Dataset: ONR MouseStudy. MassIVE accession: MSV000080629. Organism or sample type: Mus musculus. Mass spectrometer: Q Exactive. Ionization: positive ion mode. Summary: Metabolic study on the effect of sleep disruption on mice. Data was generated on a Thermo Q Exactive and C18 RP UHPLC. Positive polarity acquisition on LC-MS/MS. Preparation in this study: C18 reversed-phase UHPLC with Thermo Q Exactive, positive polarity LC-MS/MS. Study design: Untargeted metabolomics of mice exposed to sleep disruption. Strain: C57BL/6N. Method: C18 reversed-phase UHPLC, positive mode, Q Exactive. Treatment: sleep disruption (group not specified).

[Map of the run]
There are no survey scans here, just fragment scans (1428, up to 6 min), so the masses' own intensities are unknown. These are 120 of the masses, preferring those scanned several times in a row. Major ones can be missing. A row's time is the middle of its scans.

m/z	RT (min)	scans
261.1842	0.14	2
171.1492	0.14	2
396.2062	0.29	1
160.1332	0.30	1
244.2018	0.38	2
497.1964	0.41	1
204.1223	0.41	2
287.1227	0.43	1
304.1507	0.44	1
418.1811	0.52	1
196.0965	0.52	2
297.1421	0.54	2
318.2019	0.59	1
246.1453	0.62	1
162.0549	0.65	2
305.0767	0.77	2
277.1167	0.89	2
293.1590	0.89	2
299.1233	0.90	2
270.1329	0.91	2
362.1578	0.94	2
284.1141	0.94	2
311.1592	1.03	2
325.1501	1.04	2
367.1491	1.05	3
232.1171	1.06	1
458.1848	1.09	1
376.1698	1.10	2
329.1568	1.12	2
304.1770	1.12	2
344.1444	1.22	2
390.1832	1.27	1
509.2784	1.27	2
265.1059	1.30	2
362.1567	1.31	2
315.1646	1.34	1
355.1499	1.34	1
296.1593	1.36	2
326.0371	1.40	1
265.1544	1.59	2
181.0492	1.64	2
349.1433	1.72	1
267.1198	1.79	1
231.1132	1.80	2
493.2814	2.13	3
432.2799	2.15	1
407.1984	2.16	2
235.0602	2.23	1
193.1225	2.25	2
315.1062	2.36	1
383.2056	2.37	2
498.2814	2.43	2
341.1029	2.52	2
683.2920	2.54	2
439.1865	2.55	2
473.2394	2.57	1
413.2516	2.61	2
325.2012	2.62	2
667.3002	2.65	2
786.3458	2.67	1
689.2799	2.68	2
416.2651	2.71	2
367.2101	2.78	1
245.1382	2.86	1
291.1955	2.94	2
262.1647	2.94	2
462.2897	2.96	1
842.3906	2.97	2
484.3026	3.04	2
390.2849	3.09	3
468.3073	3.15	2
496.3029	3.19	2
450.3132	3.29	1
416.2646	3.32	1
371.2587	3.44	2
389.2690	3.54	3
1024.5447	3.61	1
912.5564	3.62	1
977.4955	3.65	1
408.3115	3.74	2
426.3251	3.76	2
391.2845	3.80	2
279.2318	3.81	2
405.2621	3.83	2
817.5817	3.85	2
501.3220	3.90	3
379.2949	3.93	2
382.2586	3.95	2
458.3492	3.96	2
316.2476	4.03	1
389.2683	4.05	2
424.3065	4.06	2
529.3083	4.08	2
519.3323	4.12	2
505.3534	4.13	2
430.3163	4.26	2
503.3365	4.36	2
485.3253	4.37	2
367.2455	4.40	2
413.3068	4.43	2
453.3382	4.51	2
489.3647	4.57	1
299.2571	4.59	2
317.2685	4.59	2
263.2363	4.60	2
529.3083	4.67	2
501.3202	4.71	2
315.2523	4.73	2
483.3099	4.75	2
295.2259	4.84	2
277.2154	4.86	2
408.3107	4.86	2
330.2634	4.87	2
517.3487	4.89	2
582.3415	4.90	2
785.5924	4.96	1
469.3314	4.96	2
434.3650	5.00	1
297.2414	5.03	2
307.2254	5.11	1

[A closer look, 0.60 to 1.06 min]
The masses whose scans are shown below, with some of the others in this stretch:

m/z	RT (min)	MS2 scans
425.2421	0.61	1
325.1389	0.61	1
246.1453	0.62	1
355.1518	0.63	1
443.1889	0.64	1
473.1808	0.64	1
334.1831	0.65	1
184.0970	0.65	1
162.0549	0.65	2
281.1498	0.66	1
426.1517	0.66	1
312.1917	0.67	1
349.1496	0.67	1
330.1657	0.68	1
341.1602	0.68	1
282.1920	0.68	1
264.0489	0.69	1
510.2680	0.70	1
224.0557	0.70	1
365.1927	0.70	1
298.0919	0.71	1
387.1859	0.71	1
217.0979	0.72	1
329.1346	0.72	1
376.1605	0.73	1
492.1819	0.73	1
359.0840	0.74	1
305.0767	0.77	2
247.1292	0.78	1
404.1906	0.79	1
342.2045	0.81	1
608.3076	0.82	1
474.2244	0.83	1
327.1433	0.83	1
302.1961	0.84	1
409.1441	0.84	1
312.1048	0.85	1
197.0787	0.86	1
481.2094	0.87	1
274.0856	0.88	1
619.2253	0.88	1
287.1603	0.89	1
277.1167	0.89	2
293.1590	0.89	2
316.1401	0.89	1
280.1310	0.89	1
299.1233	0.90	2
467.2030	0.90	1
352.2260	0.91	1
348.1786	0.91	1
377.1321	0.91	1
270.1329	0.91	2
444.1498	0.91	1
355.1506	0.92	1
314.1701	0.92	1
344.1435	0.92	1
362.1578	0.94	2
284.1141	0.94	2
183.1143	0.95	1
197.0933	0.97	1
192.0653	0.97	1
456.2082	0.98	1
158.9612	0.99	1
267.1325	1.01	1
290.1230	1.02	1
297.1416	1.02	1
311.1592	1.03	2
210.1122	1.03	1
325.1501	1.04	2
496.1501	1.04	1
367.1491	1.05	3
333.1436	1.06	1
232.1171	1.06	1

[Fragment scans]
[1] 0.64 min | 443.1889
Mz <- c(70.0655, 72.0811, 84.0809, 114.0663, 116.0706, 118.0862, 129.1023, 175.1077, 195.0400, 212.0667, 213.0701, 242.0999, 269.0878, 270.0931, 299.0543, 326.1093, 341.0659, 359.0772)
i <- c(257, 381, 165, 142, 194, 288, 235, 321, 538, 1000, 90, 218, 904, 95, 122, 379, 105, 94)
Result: C17H27N6O8+; most likely C17H26N6O8 as [M+H]+. No structure assigned.
Assigned peaks: m/z 326.1093 C12H16N5O6+ loss of C5H11NO2 | m/z 299.0543 C14H9N3O5+• | m/z 269.0878 C10H13N4O5+ loss of C7H14N2O3 | m/z 212.0667 C8H10N3O4+ | m/z 175.1077 C7H15N2O3+ | m/z 129.1023 C6H13N2O+ | m/z 118.0862 C5H12NO2+ | m/z 116.0706 C5H10NO2+ | m/z 114.0663 C4H8N3O+ | m/z 84.0809 C5H10N+ | m/z 72.0811 C4H10N+ | m/z 70.0655 C4H8N+

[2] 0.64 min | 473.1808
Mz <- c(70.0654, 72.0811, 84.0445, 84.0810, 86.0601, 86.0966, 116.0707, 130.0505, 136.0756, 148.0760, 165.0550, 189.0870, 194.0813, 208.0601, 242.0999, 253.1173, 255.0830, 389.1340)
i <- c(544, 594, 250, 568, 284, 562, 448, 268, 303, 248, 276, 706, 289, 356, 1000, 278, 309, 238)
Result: Fragments with one fitting formula: 130.0505 C5H8NO3+, 116.0707 C5H10NO2+, 86.0966 C5H12N+, 86.0601 C4H8NO+, 84.0810 C5H10N+, 84.0445 C4H6NO+, 72.0811 C4H10N+, 70.0654 C4H8N+. Commonly read as 86.0966 (leucine or isoleucine immonium), 84.0810 (lysine or pipecolate immonium), 84.0445 (glutamate or glutamine fragment), though other structures fit.

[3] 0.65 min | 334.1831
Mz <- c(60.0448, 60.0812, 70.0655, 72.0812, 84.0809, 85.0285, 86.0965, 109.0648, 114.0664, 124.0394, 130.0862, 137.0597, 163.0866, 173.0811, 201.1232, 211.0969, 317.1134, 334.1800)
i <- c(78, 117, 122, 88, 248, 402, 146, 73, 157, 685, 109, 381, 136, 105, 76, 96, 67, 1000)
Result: Fragments with one fitting formula: 86.0965 C5H12N+, 85.0285 C4H5O2+, 84.0809 C5H10N+, 72.0812 C4H10N+, 70.0655 C4H8N+, 60.0812 C3H10N+, 60.0448 C2H6NO+. Commonly read as 86.0965 (leucine or isoleucine immonium), 85.0285 (the acylcarnitine marker), 84.0809 (lysine or pipecolate immonium), though other structures fit.

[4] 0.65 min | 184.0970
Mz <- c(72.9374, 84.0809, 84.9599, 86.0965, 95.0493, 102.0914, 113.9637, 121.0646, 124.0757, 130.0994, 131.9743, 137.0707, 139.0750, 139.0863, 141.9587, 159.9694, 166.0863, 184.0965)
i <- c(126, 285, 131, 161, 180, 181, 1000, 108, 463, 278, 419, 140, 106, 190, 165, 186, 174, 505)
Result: Composition C9H14NO3+; not identified further.

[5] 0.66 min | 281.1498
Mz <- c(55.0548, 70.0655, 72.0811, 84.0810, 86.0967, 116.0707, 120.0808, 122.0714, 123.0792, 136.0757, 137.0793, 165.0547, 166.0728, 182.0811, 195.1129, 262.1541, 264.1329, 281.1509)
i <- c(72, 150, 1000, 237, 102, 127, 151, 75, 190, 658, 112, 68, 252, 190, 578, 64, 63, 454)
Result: Likely Val-Tyr, CC(C)C(N)C(=O)NC(Cc1ccc(O)cc1)C(=O)O or a close isomer (C14H20N2O4, [M+H]+). Class: Carboxylic acids and derivatives.
Assigned peaks: m/z 281.1509 C14H21N2O4+ precursor | m/z 195.1129 C10H15N2O2+ loss of C4H6O2 | m/z 182.0811 C9H12NO3+ loss of C5H9NO | m/z 166.0728 C8H10N2O2+• | m/z 165.0547 C9H9O3+ loss of C5H12N2O | m/z 136.0757 C8H10NO+ loss of C6H11NO3 | m/z 123.0792 C8H11O+ loss of C6H10N2O3 | m/z 120.0808 C8H10N+ loss of C6H11NO4 | m/z 116.0707 C5H10NO2+ loss of C9H11NO2 | m/z 86.0967 C5H12N+ loss of C9H9NO4 | m/z 84.0810 C5H10N+ loss of C9H11NO4 | m/z 72.0811 C4H10N+ | m/z 70.0655 C4H8N+ | m/z 55.0548 C4H7+

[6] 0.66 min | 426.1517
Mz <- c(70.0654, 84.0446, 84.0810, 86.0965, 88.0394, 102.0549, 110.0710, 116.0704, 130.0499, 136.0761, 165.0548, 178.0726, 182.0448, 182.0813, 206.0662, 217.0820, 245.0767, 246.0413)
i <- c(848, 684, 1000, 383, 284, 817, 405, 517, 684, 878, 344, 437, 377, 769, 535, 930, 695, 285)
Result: C18H24N3O9+; most likely C18H23N3O9 as [M+H]+. No structure assigned. A better scan would help confirm this.
Candidates for C18H23N3O9 [M+H]+, with the chance of each: Asp-Glu-Tyr, NC(CC(=O)O)C(=O)NC(CCC(=O)O)C(=O)NC(Cc1ccc(O)cc1)C(=O)O, p=42% | not listed, p=58%
Assigned peaks: m/z 246.0413 C12H8NO5+ loss of C6H16N2O4 | m/z 245.0767 C9H13N2O6+ loss of C9H11NO3 | m/z 217.0820 C8H13N2O5+ | m/z 206.0662 C7H12NO6+ | m/z 182.0813 C9H12NO3+ | m/z 182.0448 C8H8NO4+ | m/z 178.0726 C9H10N2O2+• | m/z 165.0548 C9H9O3+ | m/z 136.0761 C8H10NO+ | m/z 130.0499 C5H8NO3+ | m/z 116.0704 C5H10NO2+ | m/z 110.0710 C5H8N3+ | m/z 102.0549 C4H8NO2+ | m/z 88.0394 C3H6NO2+ | m/z 86.0965 C5H12N+ | m/z 84.0810 C5H10N+ | m/z 84.0446 C4H6NO+ | m/z 70.0654 C4H8N+

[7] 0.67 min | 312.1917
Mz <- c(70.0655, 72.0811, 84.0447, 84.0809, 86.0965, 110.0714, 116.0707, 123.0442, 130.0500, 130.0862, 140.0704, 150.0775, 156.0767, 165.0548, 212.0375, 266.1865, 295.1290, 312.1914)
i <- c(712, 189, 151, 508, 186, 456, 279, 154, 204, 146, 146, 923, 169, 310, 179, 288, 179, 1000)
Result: C15H26N3O4+; most likely C15H25N3O4 as [M+H]+. No structure assigned. A better scan would help confirm this.
Candidates for C15H25N3O4 [M+H]+, with the chance of each: Val-pro-pro, CC(C)C(N)C(=O)N1CCCC1C(=O)N1CCCC1C(=O)O, p=44% | Pro-Val-Pro, CC(C)C(NC(=O)C1CCCN1)C(=O)N1CCCC1C(=O)O, p=5% | not listed, p=51%
Assigned peaks: m/z 312.1914 C15H26N3O4+ precursor | m/z 266.1865 C14H24N3O2+ loss of CH2O2 | m/z 165.0548 C9H9O3+ loss of C6H17N3O | m/z 156.0767 C6H10N3O2+ loss of C9H16O2 | m/z 150.0775 C8H10N2O+• | m/z 140.0704 C7H10NO2+ loss of C8H16N2O2 | m/z 130.0862 C6H12NO2+ loss of C9H14N2O2 | m/z 130.0500 C5H8NO3+ loss of C10H18N2O | m/z 123.0442 C7H7O2+ loss of C8H19N3O2 | m/z 116.0707 C5H10NO2+ loss of C10H16N2O2 | m/z 110.0714 C5H8N3+ | m/z 86.0965 C5H12N+ | m/z 84.0809 C5H10N+ | m/z 84.0447 C4H6NO+ | m/z 72.0811 C4H10N+ | m/z 70.0655 C4H8N+

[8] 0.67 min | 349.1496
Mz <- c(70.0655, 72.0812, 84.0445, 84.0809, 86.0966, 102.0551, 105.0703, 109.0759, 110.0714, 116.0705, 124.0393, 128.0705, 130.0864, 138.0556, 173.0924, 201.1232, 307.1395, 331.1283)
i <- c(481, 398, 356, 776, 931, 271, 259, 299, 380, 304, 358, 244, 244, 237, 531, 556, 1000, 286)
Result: Ranked ion formulas (unconfirmed): C16H21N4O5+, score 0.09. Precursor loses C2H2O to 307.1395. Fragments with one fitting formula: 116.0705 C5H10NO2+, 109.0759 C6H9N2+, 105.0703 C8H9+, 102.0551 C4H8NO2+, 86.0966 C5H12N+, 84.0809 C5H10N+, 84.0445 C4H6NO+, 72.0812 C4H10N+, 70.0655 C4H8N+. Commonly read as 86.0966 (leucine or isoleucine immonium), 84.0809 (lysine or pipecolate immonium), 84.0445 (glutamate or glutamine fragment), though other structures fit.

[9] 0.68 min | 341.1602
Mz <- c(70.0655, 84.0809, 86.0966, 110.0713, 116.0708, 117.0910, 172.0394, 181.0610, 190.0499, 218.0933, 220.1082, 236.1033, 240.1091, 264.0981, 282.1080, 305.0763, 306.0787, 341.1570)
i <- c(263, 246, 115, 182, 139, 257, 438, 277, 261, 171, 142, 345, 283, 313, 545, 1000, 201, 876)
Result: Fragments with one fitting formula: 116.0708 C5H10NO2+, 86.0966 C5H12N+, 84.0809 C5H10N+, 70.0655 C4H8N+. Commonly read as 84.0809 (lysine or pipecolate immonium), 70.0655 (proline immonium), though other structures fit.

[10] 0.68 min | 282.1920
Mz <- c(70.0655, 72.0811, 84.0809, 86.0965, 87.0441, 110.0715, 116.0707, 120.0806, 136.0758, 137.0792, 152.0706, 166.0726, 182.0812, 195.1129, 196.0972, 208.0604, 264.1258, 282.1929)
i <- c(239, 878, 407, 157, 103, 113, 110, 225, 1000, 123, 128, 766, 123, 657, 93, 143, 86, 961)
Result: Fragments with one fitting formula: 120.0806 C8H10N+, 86.0965 C5H12N+, 84.0809 C5H10N+, 72.0811 C4H10N+, 70.0655 C4H8N+. Commonly read as 120.0806 (phenylalanine immonium), 86.0965 (leucine or isoleucine immonium), 84.0809 (lysine or pipecolate immonium), though other structures fit.

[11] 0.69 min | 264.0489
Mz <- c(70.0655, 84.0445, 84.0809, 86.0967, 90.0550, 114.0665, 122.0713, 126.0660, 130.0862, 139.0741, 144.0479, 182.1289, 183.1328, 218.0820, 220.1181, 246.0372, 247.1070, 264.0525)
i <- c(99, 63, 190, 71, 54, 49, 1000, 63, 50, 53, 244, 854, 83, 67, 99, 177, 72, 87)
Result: Tentative composition C10H11NNaO6+.

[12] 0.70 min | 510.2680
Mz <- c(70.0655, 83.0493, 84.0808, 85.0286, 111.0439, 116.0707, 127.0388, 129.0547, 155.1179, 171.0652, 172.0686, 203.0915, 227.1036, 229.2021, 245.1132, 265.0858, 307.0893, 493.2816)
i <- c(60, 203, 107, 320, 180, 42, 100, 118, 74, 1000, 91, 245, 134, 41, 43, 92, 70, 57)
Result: Fragments with one fitting formula: 85.0286 C4H5O2+, 84.0808 C5H10N+, 70.0655 C4H8N+.

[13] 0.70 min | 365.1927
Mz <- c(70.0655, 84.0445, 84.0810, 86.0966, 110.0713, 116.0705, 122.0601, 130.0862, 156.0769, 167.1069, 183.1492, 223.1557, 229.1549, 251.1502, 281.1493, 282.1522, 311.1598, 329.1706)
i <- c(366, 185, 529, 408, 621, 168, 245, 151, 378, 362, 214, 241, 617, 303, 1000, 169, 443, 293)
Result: C15H29N2O8+; most likely C15H28N2O8 as [M+H]+. No structure assigned. A better scan would help confirm this.
Assigned peaks: m/z 329.1706 C15H25N2O6+ loss of 2 H2O | m/z 311.1598 C15H23N2O5+ loss of 3 H2O | m/z 281.1493 C14H21N2O4+ | m/z 251.1502 C11H23O6+ loss of C4H6N2O2 | m/z 229.1549 C11H21N2O3+ loss of C4H8O5 | m/z 223.1557 C10H23O5+ loss of C5H6N2O3 | m/z 183.1492 C10H19N2O+ loss of C5H10O7 | m/z 167.1069 C10H15O2+ loss of C5H14N2O6 | m/z 130.0862 C6H12NO2+ | m/z 122.0601 C7H8NO+ | m/z 116.0705 C5H10NO2+ | m/z 86.0966 C5H12N+ | m/z 84.0810 C5H10N+ | m/z 84.0445 C4H6NO+ | m/z 70.0655 C4H8N+

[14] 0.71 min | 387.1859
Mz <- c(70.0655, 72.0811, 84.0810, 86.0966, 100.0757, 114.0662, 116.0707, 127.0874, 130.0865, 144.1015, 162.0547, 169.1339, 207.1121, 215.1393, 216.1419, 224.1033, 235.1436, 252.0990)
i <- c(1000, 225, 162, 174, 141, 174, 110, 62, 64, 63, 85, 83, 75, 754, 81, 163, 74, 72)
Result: C16H27N4O7+; most likely C16H26N4O7 as [M+H]+. No structure assigned. Class: Polypeptides.
Candidates for C16H26N4O7 [M+H]+, with the chance of each: CC(C)C(NC(=O)C1CCCN1C(=O)CNC(=O)C(N)CC(=O)O)C(=O)O (in silico), p=19% | not listed, p=81%
Assigned peaks: m/z 252.0990 C11H14N3O4+ loss of C5H13NO3 | m/z 235.1436 C13H19N2O2+ loss of C3H8N2O5 | m/z 224.1033 C10H14N3O3+ loss of C6H13NO4 | m/z 215.1393 C10H19N2O3+ loss of C6H8N2O4 | m/z 207.1121 C11H15N2O2+ loss of C5H12N2O5 | m/z 169.1339 C9H17N2O+ | m/z 162.0547 C9H8NO2+ | m/z 144.1015 C7H14NO2+ | m/z 130.0865 C6H12NO2+ | m/z 127.0874 C6H11N2O+ | m/z 116.0707 C5H10NO2+ | m/z 114.0662 C4H8N3O+ | m/z 100.0757 C5H10NO+ | m/z 86.0966 C5H12N+ | m/z 84.0810 C5H10N+ | m/z 72.0811 C4H10N+ | m/z 70.0655 C4H8N+

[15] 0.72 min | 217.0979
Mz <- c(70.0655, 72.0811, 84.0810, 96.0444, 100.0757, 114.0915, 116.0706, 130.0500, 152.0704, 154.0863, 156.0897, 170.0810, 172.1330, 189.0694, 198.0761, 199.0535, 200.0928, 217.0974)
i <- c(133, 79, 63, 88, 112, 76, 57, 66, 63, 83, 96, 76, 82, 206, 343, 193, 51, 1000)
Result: Fragments with one fitting formula: 84.0810 C5H10N+, 70.0655 C4H8N+. Commonly read as 84.0810 (lysine or pipecolate immonium), 70.0655 (proline immonium), though other structures fit.

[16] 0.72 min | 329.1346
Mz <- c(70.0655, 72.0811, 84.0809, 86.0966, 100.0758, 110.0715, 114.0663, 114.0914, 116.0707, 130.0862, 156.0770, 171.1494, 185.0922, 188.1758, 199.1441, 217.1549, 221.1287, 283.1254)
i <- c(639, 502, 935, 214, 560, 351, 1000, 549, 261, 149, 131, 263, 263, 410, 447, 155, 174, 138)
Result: Ranked ion formulas (unconfirmed): C14H21N2O7+, score 0.67. If right, neutral C14H20N2O7, [M+H]+. If C14H21N2O7+: fragment formulas: 221.1287 C12H17N2O2+, 199.1441 C10H19N2O2+, 185.0922 C8H13N2O3+, 130.0862 C6H12NO2+, 114.0914 C6H12NO+, 100.0758 C5H10NO+, 86.0966 C5H12N+, 84.0809 C5H10N+, 72.0811 C4H10N+, 70.0655 C4H8N+.

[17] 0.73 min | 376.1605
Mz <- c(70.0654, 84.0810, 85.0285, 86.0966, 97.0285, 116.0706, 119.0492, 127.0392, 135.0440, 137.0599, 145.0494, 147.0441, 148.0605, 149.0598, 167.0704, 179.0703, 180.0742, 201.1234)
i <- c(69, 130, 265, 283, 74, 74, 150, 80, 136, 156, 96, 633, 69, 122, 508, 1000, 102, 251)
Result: Composition C16H26NO9+; not identified further.
Assigned peaks: m/z 179.0703 C10H11O3+ loss of C6H15NO6 | m/z 167.0704 C9H11O3+ | m/z 149.0598 C9H9O2+ | m/z 147.0441 C9H7O2+ | m/z 145.0494 C6H9O4+ | m/z 137.0599 C8H9O2+ | m/z 135.0440 C8H7O2+ | m/z 127.0392 C6H7O3+ | m/z 119.0492 C8H7O+ | m/z 97.0285 C5H5O2+ | m/z 85.0285 C4H5O2+

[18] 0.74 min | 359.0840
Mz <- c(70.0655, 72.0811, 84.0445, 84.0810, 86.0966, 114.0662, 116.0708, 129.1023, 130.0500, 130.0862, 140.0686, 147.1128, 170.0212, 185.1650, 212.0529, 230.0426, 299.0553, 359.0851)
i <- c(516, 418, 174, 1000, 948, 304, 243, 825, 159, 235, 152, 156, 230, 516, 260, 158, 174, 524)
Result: Ranked ion formulas (unconfirmed): C12H15N4O9+, score 0.11. Precursor loses C5H7NO3 to 230.0426. Fragments with one fitting formula: 130.0500 C5H8NO3+, 116.0708 C5H10NO2+, 86.0966 C5H12N+, 84.0810 C5H10N+, 84.0445 C4H6NO+, 72.0811 C4H10N+, 70.0655 C4H8N+. Commonly read as 86.0966 (leucine or isoleucine immonium), 84.0810 (lysine or pipecolate immonium), 84.0445 (glutamate or glutamine fragment), though other structures fit.

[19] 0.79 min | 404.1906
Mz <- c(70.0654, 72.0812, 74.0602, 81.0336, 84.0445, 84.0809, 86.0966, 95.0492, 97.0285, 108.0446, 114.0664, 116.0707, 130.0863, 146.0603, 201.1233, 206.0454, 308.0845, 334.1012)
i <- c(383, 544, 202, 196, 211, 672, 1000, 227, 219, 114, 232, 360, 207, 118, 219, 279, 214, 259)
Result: Tentatively CC(O)C(NC(=O)C(N)Cc1cnc[nH]1)C(=O)NC(Cc1ccccc1)C(=O)O or a related isomer (C19H25N5O5, [M+H]+). A better scan would help confirm this.
Assigned peaks: m/z 201.1233 C9H17N2O3+ | m/z 146.0603 C9H8NO+ | m/z 130.0863 C6H12NO2+ | m/z 116.0707 C5H10NO2+ | m/z 114.0664 C4H8N3O+ | m/z 108.0446 C6H6NO+ | m/z 97.0285 C5H5O2+ | m/z 95.0492 C6H7O+ | m/z 86.0966 C5H12N+ | m/z 84.0809 C5H10N+ | m/z 84.0445 C4H6NO+ | m/z 81.0336 C5H5O+ | m/z 74.0602 C3H8NO+ | m/z 72.0812 C4H10N+ | m/z 70.0654 C4H8N+

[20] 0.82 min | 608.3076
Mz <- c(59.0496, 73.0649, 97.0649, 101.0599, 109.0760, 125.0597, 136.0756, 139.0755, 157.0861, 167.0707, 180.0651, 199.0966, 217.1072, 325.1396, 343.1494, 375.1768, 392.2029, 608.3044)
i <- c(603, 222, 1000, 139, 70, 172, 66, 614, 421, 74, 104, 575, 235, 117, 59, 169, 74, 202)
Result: Fragments with one fitting formula: 109.0760 C6H9N2+, 59.0496 C3H7O+.

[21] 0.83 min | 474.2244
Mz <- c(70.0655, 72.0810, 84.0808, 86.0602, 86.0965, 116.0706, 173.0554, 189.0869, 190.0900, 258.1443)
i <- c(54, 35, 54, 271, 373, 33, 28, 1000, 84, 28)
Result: Ranked ion formulas (unconfirmed): C24H32N3O7+, score 0.13. Fragments with one fitting formula: 86.0965 C5H12N+, 86.0602 C4H8NO+, 84.0808 C5H10N+, 70.0655 C4H8N+. Commonly read as 86.0965 (leucine or isoleucine immonium), though other structures fit.

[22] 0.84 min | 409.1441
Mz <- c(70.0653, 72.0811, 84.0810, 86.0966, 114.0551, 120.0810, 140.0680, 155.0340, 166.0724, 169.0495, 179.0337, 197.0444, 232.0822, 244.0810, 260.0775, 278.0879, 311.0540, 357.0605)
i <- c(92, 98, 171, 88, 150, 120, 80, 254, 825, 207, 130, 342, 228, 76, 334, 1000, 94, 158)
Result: Ranked ion formulas (unconfirmed): C15H25N2O11+, score 0.27. Fragments with one fitting formula: 120.0810 C8H10N+, 114.0551 C5H8NO2+, 86.0966 C5H12N+, 84.0810 C5H10N+, 72.0811 C4H10N+, 70.0653 C4H8N+. Commonly read as 84.0810 (lysine or pipecolate immonium), though other structures fit.

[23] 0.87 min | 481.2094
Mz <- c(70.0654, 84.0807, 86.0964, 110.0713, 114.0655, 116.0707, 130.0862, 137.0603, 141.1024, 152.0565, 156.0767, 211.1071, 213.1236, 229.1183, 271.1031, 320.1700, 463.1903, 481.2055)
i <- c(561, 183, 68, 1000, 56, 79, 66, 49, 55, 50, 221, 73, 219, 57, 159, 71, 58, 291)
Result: Fragments with one fitting formula: 116.0707 C5H10NO2+, 114.0655 C4H8N3O+, 86.0964 C5H12N+, 84.0807 C5H10N+, 70.0654 C4H8N+. Commonly read as 84.0807 (lysine or pipecolate immonium), 70.0654 (proline immonium), though other structures fit.

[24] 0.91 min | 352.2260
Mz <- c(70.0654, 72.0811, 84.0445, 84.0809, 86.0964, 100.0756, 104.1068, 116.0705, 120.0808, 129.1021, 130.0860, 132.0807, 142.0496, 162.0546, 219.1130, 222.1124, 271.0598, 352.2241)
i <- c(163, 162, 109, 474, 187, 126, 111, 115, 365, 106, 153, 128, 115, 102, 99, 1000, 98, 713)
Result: C18H30N3O4+; most likely C18H29N3O4 as [M+H]+. No structure assigned. Class: Phenols.
Candidates for C18H29N3O4 [M+H]+, with the chance of each: CC(=O)NCCCCNCCCNC(=O)CCc1ccc(O)c(O)c1 (in silico), p=15% | CC(=O)NCCCNCCCCNC(=O)CCc1ccc(O)c(O)c1 (in silico), p=6% | not listed, p=79%
Assigned peaks: m/z 352.2241 C18H30N3O4+ precursor | m/z 222.1124 C12H16NO3+ loss of C6H14N2O | m/z 219.1130 C12H15N2O2+ loss of C6H15NO2 | m/z 162.0546 C9H8NO2+ loss of C9H22N2O2 | m/z 142.0496 C6H8NO3+ | m/z 132.0807 C9H10N+ | m/z 130.0860 C6H12NO2+ | m/z 129.1021 C6H13N2O+ | m/z 120.0808 C8H10N+ | m/z 116.0705 C5H10NO2+ | m/z 104.1068 C5H14NO+ | m/z 100.0756 C5H10NO+ | m/z 86.0964 C5H12N+ | m/z 84.0809 C5H10N+ | m/z 84.0445 C4H6NO+ | m/z 72.0811 C4H10N+ | m/z 70.0654 C4H8N+

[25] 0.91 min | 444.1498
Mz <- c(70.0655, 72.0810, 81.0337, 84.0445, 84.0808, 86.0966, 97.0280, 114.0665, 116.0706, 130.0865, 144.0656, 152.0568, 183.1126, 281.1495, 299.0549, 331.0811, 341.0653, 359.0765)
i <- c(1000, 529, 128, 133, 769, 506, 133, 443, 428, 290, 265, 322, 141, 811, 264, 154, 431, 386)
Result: Fragments with one fitting formula: 144.0656 C6H10NO3+, 116.0706 C5H10NO2+, 86.0966 C5H12N+, 84.0808 C5H10N+, 84.0445 C4H6NO+, 72.0810 C4H10N+, 70.0655 C4H8N+. Commonly read as 86.0966 (leucine or isoleucine immonium), 84.0808 (lysine or pipecolate immonium), 70.0655 (proline immonium), though other structures fit.

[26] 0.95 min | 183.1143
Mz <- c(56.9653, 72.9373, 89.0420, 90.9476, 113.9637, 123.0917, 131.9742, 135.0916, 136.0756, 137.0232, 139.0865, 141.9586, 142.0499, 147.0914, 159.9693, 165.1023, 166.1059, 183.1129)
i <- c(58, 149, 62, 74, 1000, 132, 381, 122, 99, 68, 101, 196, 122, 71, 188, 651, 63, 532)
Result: Composition C9H15N2O2+; not identified further. A better scan would help confirm this. Much of the strong signal is not assigned to this ion.

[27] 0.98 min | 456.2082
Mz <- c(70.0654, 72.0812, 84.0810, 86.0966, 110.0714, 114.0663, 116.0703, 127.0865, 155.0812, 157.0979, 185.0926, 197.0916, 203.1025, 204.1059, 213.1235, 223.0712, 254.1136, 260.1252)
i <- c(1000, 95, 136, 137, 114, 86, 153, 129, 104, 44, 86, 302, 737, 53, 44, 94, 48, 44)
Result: C19H30N5O8+; most likely C19H29N5O8 as [M+H]+. No structure assigned. Class: Polypeptides.
Candidates for C19H29N5O8 [M+H]+, with the chance of each: CC(=O)NCC(=O)N1CCCC1C(=O)NCC(=O)N1CCCC1C(=O)NC(CO)C(=O)O (in silico), p=13% | not listed, p=87%
Assigned peaks: m/z 260.1252 C10H18N3O5+ loss of C9H12N2O3 | m/z 254.1136 C11H16N3O4+ | m/z 223.0712 C10H11N2O4+ | m/z 213.1235 C10H17N2O3+ | m/z 203.1025 C8H15N2O4+ | m/z 197.0916 C9H13N2O3+ | m/z 185.0926 C8H13N2O3+ | m/z 157.0979 C7H13N2O2+ | m/z 155.0812 C7H11N2O2+ | m/z 127.0865 C6H11N2O+ | m/z 116.0703 C5H10NO2+ | m/z 114.0663 C4H8N3O+ | m/z 110.0714 C5H8N3+ | m/z 86.0966 C5H12N+ | m/z 84.0810 C5H10N+ | m/z 72.0812 C4H10N+ | m/z 70.0654 C4H8N+

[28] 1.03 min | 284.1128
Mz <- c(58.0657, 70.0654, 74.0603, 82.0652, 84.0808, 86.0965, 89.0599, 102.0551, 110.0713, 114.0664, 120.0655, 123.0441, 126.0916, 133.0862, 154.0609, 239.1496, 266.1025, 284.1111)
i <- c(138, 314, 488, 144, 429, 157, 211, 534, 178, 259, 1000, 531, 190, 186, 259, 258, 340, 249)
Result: Composition C13H18NO6+; not identified further. Class: Carboxylic acids and derivatives.
Assigned peaks: m/z 284.1111 C13H18NO6+ precursor | m/z 266.1025 C13H16NO5+ loss of H2O | m/z 126.0916 C7H12NO+ loss of C6H6O5 | m/z 123.0441 C7H7O2+ loss of C6H11NO4 | m/z 120.0655 C4H10NO3+ loss of C9H8O3 | m/z 102.0551 C4H8NO2+ loss of C9H10O4 | m/z 89.0599 C4H9O2+ loss of C9H9NO4 | m/z 86.0965 C5H12N+ loss of C8H6O6 | m/z 84.0808 C5H10N+ | m/z 82.0652 C5H8N+ | m/z 74.0603 C3H8NO+ | m/z 70.0654 C4H8N+ | m/z 58.0657 C3H8N+

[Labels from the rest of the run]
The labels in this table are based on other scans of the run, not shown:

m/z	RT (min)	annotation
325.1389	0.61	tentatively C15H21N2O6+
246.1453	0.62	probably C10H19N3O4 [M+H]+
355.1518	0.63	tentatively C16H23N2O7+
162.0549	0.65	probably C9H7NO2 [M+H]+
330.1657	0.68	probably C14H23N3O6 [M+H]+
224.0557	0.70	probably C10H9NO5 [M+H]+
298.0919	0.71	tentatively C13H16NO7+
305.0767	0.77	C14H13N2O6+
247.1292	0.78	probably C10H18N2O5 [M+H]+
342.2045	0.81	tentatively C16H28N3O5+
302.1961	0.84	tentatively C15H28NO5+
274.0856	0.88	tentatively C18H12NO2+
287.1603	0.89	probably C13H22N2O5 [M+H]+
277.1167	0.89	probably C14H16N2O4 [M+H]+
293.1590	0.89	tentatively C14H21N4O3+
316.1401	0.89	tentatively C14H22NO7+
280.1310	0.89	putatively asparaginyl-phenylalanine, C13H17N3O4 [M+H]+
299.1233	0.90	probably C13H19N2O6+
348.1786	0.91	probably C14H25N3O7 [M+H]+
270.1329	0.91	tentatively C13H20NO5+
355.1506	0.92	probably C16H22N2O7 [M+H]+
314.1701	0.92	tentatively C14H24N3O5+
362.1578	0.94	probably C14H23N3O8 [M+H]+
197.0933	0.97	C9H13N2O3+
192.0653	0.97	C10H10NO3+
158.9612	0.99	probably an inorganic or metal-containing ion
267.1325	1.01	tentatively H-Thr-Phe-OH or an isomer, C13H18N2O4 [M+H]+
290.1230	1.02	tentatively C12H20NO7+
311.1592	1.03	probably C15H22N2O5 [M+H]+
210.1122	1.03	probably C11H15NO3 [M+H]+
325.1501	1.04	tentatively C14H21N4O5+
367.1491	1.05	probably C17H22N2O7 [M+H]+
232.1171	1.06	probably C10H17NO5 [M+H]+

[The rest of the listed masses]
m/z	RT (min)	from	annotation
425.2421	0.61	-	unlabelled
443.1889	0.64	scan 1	probably C17H26N6O8 [M+H]+
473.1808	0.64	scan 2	unlabelled
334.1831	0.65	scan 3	unlabelled
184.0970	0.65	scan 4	probably C9H14NO3+
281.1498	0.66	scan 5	likely Val-Tyr or an isomer, C14H20N2O4 [M+H]+
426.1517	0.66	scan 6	probably C18H23N3O9 [M+H]+
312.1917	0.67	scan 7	probably C15H25N3O4 [M+H]+
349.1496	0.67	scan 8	unlabelled
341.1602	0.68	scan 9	unlabelled
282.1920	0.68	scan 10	unlabelled
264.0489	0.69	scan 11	tentatively C10H11NNaO6+
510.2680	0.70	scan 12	unlabelled
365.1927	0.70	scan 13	probably C15H28N2O8 [M+H]+
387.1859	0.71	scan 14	probably C16H26N4O7 [M+H]+
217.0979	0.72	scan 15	unlabelled
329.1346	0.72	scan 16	unlabelled
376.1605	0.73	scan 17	C16H26NO9+
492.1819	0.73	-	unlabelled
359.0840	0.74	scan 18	unlabelled
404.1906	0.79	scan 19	tentatively CC(O)C(NC(=O)C(N)Cc1cnc[nH]1)C(=O)NC(Cc1ccccc1)C(=O)O or an isomer, C19H25N5O5 [M+H]+
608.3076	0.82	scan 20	unlabelled
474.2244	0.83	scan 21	unlabelled
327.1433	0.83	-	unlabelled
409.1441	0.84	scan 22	unlabelled
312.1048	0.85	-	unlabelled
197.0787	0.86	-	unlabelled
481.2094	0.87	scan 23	unlabelled
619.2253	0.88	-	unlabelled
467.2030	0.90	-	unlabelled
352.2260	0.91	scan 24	probably C18H29N3O4 [M+H]+
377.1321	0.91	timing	probably [M+Na]+ of the molecule that gives 355.1506 (C16H22N2O7)
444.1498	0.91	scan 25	unlabelled
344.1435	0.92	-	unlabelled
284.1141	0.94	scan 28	C13H18NO6+
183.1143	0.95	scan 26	probably C9H15N2O2+ (the spectrum may be mixed)
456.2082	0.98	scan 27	probably C19H29N5O8 [M+H]+
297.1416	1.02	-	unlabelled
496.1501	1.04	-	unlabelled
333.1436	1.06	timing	probably [M+Na]+ of the molecule that gives 311.1592 (C15H22N2O5)

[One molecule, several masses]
- At 0.92 min, 2 masses probably come from one molecule, C16H22N2O7: 355.1506 [M+H]+ and 377.1321 [M+Na]+.
- At 1.03 min, 2 masses probably come from one molecule, C15H22N2O5: 311.1592 [M+H]+ and 333.1436 [M+Na]+.